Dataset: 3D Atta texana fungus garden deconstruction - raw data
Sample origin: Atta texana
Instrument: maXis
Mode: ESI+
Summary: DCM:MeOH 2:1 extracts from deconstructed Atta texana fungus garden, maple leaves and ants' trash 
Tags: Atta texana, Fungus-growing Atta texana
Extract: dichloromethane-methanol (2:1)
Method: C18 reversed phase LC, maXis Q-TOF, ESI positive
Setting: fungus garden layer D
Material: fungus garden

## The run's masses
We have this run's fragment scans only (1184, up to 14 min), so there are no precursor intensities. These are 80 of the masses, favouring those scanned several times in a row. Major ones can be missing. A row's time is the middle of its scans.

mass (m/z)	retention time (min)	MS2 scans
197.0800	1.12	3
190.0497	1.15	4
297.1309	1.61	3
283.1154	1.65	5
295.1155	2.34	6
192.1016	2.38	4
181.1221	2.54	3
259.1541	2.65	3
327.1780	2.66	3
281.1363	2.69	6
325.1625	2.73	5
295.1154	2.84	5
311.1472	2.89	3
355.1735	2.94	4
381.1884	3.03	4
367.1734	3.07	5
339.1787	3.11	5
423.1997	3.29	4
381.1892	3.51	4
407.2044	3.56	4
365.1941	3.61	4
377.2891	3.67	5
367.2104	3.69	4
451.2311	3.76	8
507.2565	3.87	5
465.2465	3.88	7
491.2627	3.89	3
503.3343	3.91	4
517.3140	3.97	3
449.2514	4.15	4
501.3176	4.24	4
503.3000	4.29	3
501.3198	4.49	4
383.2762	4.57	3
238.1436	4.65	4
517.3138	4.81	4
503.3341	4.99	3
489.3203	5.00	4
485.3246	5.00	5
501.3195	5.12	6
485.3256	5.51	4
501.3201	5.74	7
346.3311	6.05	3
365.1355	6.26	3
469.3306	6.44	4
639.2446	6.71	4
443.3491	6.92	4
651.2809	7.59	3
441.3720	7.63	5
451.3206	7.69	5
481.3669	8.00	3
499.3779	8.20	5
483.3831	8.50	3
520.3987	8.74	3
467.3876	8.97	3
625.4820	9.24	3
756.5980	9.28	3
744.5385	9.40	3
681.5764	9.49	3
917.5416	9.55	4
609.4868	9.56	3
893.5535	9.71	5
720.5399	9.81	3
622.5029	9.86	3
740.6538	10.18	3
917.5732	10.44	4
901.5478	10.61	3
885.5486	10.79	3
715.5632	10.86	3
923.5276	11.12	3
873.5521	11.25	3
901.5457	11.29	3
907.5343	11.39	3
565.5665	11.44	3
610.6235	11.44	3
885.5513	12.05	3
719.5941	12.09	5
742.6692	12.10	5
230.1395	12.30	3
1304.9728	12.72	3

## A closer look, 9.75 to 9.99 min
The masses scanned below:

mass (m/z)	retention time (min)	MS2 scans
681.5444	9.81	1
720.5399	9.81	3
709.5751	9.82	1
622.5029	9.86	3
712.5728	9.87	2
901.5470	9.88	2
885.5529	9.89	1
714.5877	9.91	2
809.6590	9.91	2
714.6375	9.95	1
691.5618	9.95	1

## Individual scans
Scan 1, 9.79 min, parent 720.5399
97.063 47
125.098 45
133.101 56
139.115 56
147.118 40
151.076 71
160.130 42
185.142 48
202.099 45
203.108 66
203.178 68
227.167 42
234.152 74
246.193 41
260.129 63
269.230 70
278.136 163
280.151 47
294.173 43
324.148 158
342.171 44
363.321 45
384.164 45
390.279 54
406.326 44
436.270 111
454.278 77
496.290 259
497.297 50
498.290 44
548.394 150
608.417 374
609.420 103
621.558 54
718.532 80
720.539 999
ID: Small ions: 151.076 C9H11O2+.

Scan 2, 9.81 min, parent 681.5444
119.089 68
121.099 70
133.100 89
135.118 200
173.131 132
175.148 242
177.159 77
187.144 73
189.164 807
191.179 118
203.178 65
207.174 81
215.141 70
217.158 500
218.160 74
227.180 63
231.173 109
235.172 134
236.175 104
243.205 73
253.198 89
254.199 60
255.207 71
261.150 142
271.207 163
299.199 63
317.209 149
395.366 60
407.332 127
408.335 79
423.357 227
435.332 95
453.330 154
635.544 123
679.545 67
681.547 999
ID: Ion C44H73O5+, likely [M+H]+ of C44H72O5; structure open. This scan alone may not settle the call.
Peak assignments:
  407.332 = C29H43O+
  395.366 = C29H47+
  299.199 = C20H27O2+
  271.207 = C19H27O+
  231.173 = C16H23O+
  227.180 = C17H23+
  217.158 = C15H21O+
  207.174 = C14H23O+
  191.179 = C14H23+
  189.164 = C14H21+
  175.148 = C13H19+
  173.131 = C13H17+
Candidates for C44H72O5 [M+H]+, with the chance of each:
  CCCCCCCCCCCCCC(=O)OC1CCC2(C)C(CCC3(C)C2C(=O)C=C2C4CC(C)(C(=O)O)CCC4(C)CCC23C)C1(C)C, p=16%
  none of these, p=84%

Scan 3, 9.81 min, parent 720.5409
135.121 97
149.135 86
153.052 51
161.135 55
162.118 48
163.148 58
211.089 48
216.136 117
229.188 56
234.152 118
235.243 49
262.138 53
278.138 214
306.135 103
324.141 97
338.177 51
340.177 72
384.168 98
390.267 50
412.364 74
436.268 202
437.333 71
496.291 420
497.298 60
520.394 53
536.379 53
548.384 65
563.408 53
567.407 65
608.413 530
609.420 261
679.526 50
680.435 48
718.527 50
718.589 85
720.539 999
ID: Tentative composition C42H74NO8+.
Peak assignments:
  720.539 = C42H74NO8+ precursor
  609.420 = C34H59NO8+•
  608.413 = C34H58NO8+
  497.298 = C26H43NO8+•
  496.291 = C26H42NO8+
  436.268 = C24H38NO6+
  340.177 = C17H26NO6+
  306.135 = C16H20NO5+
  278.138 = C15H20NO4+
  235.243 = C17H31+
  163.148 = C12H19+

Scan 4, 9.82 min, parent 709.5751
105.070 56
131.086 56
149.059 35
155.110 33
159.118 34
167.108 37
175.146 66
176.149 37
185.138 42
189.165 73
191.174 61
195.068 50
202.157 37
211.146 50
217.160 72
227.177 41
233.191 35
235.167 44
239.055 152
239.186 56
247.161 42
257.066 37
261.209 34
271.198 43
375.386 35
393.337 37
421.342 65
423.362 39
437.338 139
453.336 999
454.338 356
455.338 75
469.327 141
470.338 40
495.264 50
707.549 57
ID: Tentative composition C46H77O5+. This scan alone may not settle the call.
Peak assignments:
  453.336 = C30H45O3+
  131.086 = C10H11+
  105.070 = C8H9+
Candidates for C46H76O5 [M+H]+, with the chance of each:
  C=C(C)C12CC(OC(=O)CCCCCCCCCCCCCCC)C3(CCC4(C)C(CCC5C6(C)CCC(O)C(C)(C)C6CCC54C)C13)C(=O)O2, p=10%
  CCCCCCCCCCCCCCCC(=O)OCC1(C)C(=O)CCC2(C)C1CCC1(C)C2CC=C2C3CC(C)(C)CCC3(C(=O)O)CCC21C, p=4%
  none of these, p=86%

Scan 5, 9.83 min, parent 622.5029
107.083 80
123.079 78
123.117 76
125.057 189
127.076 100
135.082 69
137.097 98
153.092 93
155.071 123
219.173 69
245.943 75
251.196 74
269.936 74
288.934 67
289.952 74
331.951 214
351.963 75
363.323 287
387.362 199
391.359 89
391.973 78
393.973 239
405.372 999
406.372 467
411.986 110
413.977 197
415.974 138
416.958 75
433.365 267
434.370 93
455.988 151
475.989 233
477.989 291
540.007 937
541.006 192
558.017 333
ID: Tentative composition C37H68NO6+. This scan alone may not settle the call.

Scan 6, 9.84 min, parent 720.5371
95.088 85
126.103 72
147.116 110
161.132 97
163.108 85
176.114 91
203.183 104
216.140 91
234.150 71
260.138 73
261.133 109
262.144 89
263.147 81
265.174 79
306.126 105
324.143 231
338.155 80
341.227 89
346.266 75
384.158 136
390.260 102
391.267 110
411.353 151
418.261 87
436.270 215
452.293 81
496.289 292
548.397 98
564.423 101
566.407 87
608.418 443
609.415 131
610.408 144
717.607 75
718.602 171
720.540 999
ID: Small ions: 161.132 C12H17+, 147.116 C11H15+.

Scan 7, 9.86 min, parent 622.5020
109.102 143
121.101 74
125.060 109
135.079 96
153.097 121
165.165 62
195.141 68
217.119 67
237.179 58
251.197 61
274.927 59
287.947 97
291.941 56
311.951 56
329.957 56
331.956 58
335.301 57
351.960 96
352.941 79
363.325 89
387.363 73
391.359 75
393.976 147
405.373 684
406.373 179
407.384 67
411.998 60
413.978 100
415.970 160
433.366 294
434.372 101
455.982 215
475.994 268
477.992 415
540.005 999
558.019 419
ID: Tentative composition C37H68NO6+. This scan alone may not settle the call.

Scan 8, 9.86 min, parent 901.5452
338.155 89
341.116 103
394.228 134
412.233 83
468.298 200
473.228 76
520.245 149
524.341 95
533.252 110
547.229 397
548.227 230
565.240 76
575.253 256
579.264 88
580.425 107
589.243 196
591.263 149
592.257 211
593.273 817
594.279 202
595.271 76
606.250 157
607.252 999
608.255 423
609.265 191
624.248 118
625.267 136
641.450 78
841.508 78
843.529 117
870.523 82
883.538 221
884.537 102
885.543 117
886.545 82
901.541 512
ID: Ion C55H73N4O7+, likely [M+H]+ of C55H72N4O7; structure open.
Peak assignments:
  901.541 = C55H73N4O7+ precursor
  883.538 = C55H71N4O6+
  843.529 = C54H71N2O6+
  641.450 = C38H61N2O6+
  625.267 = C35H37N4O7+
  607.252 = C35H35N4O6+
  606.250 = C37H36NO7+
  593.273 = C35H37N4O5+
  592.257 = C36H36N2O6+•
  591.263 = C37H37NO6+•
  589.243 = C35H33N4O5+
  580.425 = C39H54N3O+
  548.227 = C29H32N4O7+•
  547.229 = C30H33N3O7+•
  520.245 = C29H34N3O6+
  412.233 = C21H34NO7+
  394.228 = C27H28N3+
  338.155 = C24H20NO+

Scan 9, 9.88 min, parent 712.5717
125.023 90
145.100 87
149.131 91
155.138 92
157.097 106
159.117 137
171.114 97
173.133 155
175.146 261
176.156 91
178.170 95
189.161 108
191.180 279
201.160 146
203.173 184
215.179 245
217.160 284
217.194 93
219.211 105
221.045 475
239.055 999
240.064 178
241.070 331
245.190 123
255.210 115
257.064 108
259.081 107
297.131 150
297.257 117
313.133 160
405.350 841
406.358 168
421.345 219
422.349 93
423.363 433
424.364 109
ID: Small ions: 159.117 C12H15+, 157.097 C7H13N2O2+.

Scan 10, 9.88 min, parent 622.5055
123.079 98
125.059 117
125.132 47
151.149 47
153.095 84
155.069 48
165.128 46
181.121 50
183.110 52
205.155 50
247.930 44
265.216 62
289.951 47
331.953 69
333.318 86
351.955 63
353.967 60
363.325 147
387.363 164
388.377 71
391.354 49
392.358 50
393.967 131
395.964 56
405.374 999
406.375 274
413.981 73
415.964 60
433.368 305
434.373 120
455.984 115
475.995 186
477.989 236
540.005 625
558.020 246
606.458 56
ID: Tentative composition C37H68NO6+. This scan alone may not settle the call.
Peak assignments:
  433.368 = C28H49O3+
  405.374 = C27H49O2+
  388.377 = C23H50NO3+
  387.363 = C27H47O+
  363.325 = C24H43O2+
  265.216 = C17H29O2+
  165.128 = C11H17O+
  155.069 = C8H11O3+
  151.149 = C11H19+
  125.132 = C9H17+
  125.059 = C7H9O2+

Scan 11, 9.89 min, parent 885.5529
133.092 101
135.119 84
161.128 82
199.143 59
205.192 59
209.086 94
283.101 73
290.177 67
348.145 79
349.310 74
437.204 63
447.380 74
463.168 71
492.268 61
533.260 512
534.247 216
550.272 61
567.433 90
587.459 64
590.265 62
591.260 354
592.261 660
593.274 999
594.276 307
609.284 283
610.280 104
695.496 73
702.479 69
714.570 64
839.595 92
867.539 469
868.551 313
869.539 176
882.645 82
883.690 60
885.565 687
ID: Tentative composition C55H73N4O6+. This scan alone may not settle the call.
Peak assignments:
  868.551 = C55H72N4O5+•
  867.539 = C55H71N4O5+
  702.479 = C50H60N3+
  593.274 = C35H37N4O5+
  591.260 = C35H35N4O5+
  590.265 = C36H36N3O5+
  567.433 = C39H55N2O+
  534.247 = C29H34N4O6+•
  492.268 = C37H34N+
  463.168 = C34H23O2+
  447.380 = C24H51N2O5+
  349.310 = C23H41O2+
  348.145 = C18H22NO6+
  205.192 = C10H25N2O2+
  199.143 = C10H19N2O2+
  161.128 = C7H17N2O2+

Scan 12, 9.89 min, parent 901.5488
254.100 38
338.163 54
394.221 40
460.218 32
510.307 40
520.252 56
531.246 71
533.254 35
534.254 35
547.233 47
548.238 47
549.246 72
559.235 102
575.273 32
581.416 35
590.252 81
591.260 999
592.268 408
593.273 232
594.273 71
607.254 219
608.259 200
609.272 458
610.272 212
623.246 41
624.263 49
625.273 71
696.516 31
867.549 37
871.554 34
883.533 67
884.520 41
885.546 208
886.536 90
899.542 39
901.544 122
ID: Tentative composition C55H73N4O7+.
Peak assignments:
  884.520 = C55H70N3O7+
  883.533 = C55H71N4O6+
  623.246 = C35H35N4O7+
  610.272 = C41H38O5+•
  609.272 = C35H37N4O6+
  607.254 = C35H35N4O6+
  593.273 = C35H37N4O5+
  592.268 = C37H38NO6+
  591.260 = C35H35N4O5+
  590.252 = C37H36NO6+
  559.235 = C34H31N4O4+
  548.238 = C30H34N3O7+
  547.233 = C33H31N4O4+
  338.163 = C23H20N3+

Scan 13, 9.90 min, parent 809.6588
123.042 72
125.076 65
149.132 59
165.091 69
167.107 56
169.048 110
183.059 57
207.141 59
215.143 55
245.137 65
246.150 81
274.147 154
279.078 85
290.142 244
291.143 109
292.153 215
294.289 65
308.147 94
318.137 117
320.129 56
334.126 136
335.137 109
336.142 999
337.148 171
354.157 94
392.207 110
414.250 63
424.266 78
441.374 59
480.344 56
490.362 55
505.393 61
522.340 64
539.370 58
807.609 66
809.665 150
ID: Small ions: 149.132 C11H17+.

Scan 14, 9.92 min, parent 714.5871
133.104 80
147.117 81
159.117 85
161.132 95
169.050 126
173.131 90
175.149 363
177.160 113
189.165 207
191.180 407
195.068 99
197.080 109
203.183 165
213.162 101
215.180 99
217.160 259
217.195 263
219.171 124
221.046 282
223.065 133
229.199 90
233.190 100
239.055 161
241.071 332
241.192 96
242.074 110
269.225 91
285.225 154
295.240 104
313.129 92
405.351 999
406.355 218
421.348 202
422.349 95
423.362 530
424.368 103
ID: Small ions: 161.132 C12H17+, 159.117 C12H15+, 147.117 C11H15+.

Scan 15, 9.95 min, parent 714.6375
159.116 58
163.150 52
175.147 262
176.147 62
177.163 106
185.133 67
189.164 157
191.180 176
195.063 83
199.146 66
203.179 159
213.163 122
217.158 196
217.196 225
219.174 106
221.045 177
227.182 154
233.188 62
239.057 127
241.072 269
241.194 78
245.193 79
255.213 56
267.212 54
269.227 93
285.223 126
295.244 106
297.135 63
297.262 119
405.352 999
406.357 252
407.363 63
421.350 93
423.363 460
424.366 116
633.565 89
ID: Ion C46H84NO4+, likely [M+NH4]+ of C46H80O4; structure open.

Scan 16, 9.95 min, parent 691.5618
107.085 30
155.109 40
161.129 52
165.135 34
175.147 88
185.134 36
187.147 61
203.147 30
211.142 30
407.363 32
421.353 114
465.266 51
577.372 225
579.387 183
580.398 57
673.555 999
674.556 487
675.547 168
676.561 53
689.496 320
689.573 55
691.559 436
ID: Reads as inorganic or metal-containing ion. This scan alone may not settle the call.

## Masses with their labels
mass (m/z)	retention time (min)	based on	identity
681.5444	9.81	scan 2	probably C44H72O5 [M+H]+
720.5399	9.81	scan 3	tentatively C42H74NO8+
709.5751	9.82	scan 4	tentatively C46H77O5+
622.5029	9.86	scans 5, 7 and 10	tentatively C37H68NO6+
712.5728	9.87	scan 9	unknown
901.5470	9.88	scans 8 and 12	probably C55H72N4O7 [M+H]+
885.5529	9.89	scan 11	tentatively C55H73N4O6+
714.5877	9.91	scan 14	unknown
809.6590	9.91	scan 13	unknown
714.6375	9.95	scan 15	probably C46H80O4 [M+NH4]+
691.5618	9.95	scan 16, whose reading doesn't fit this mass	unknown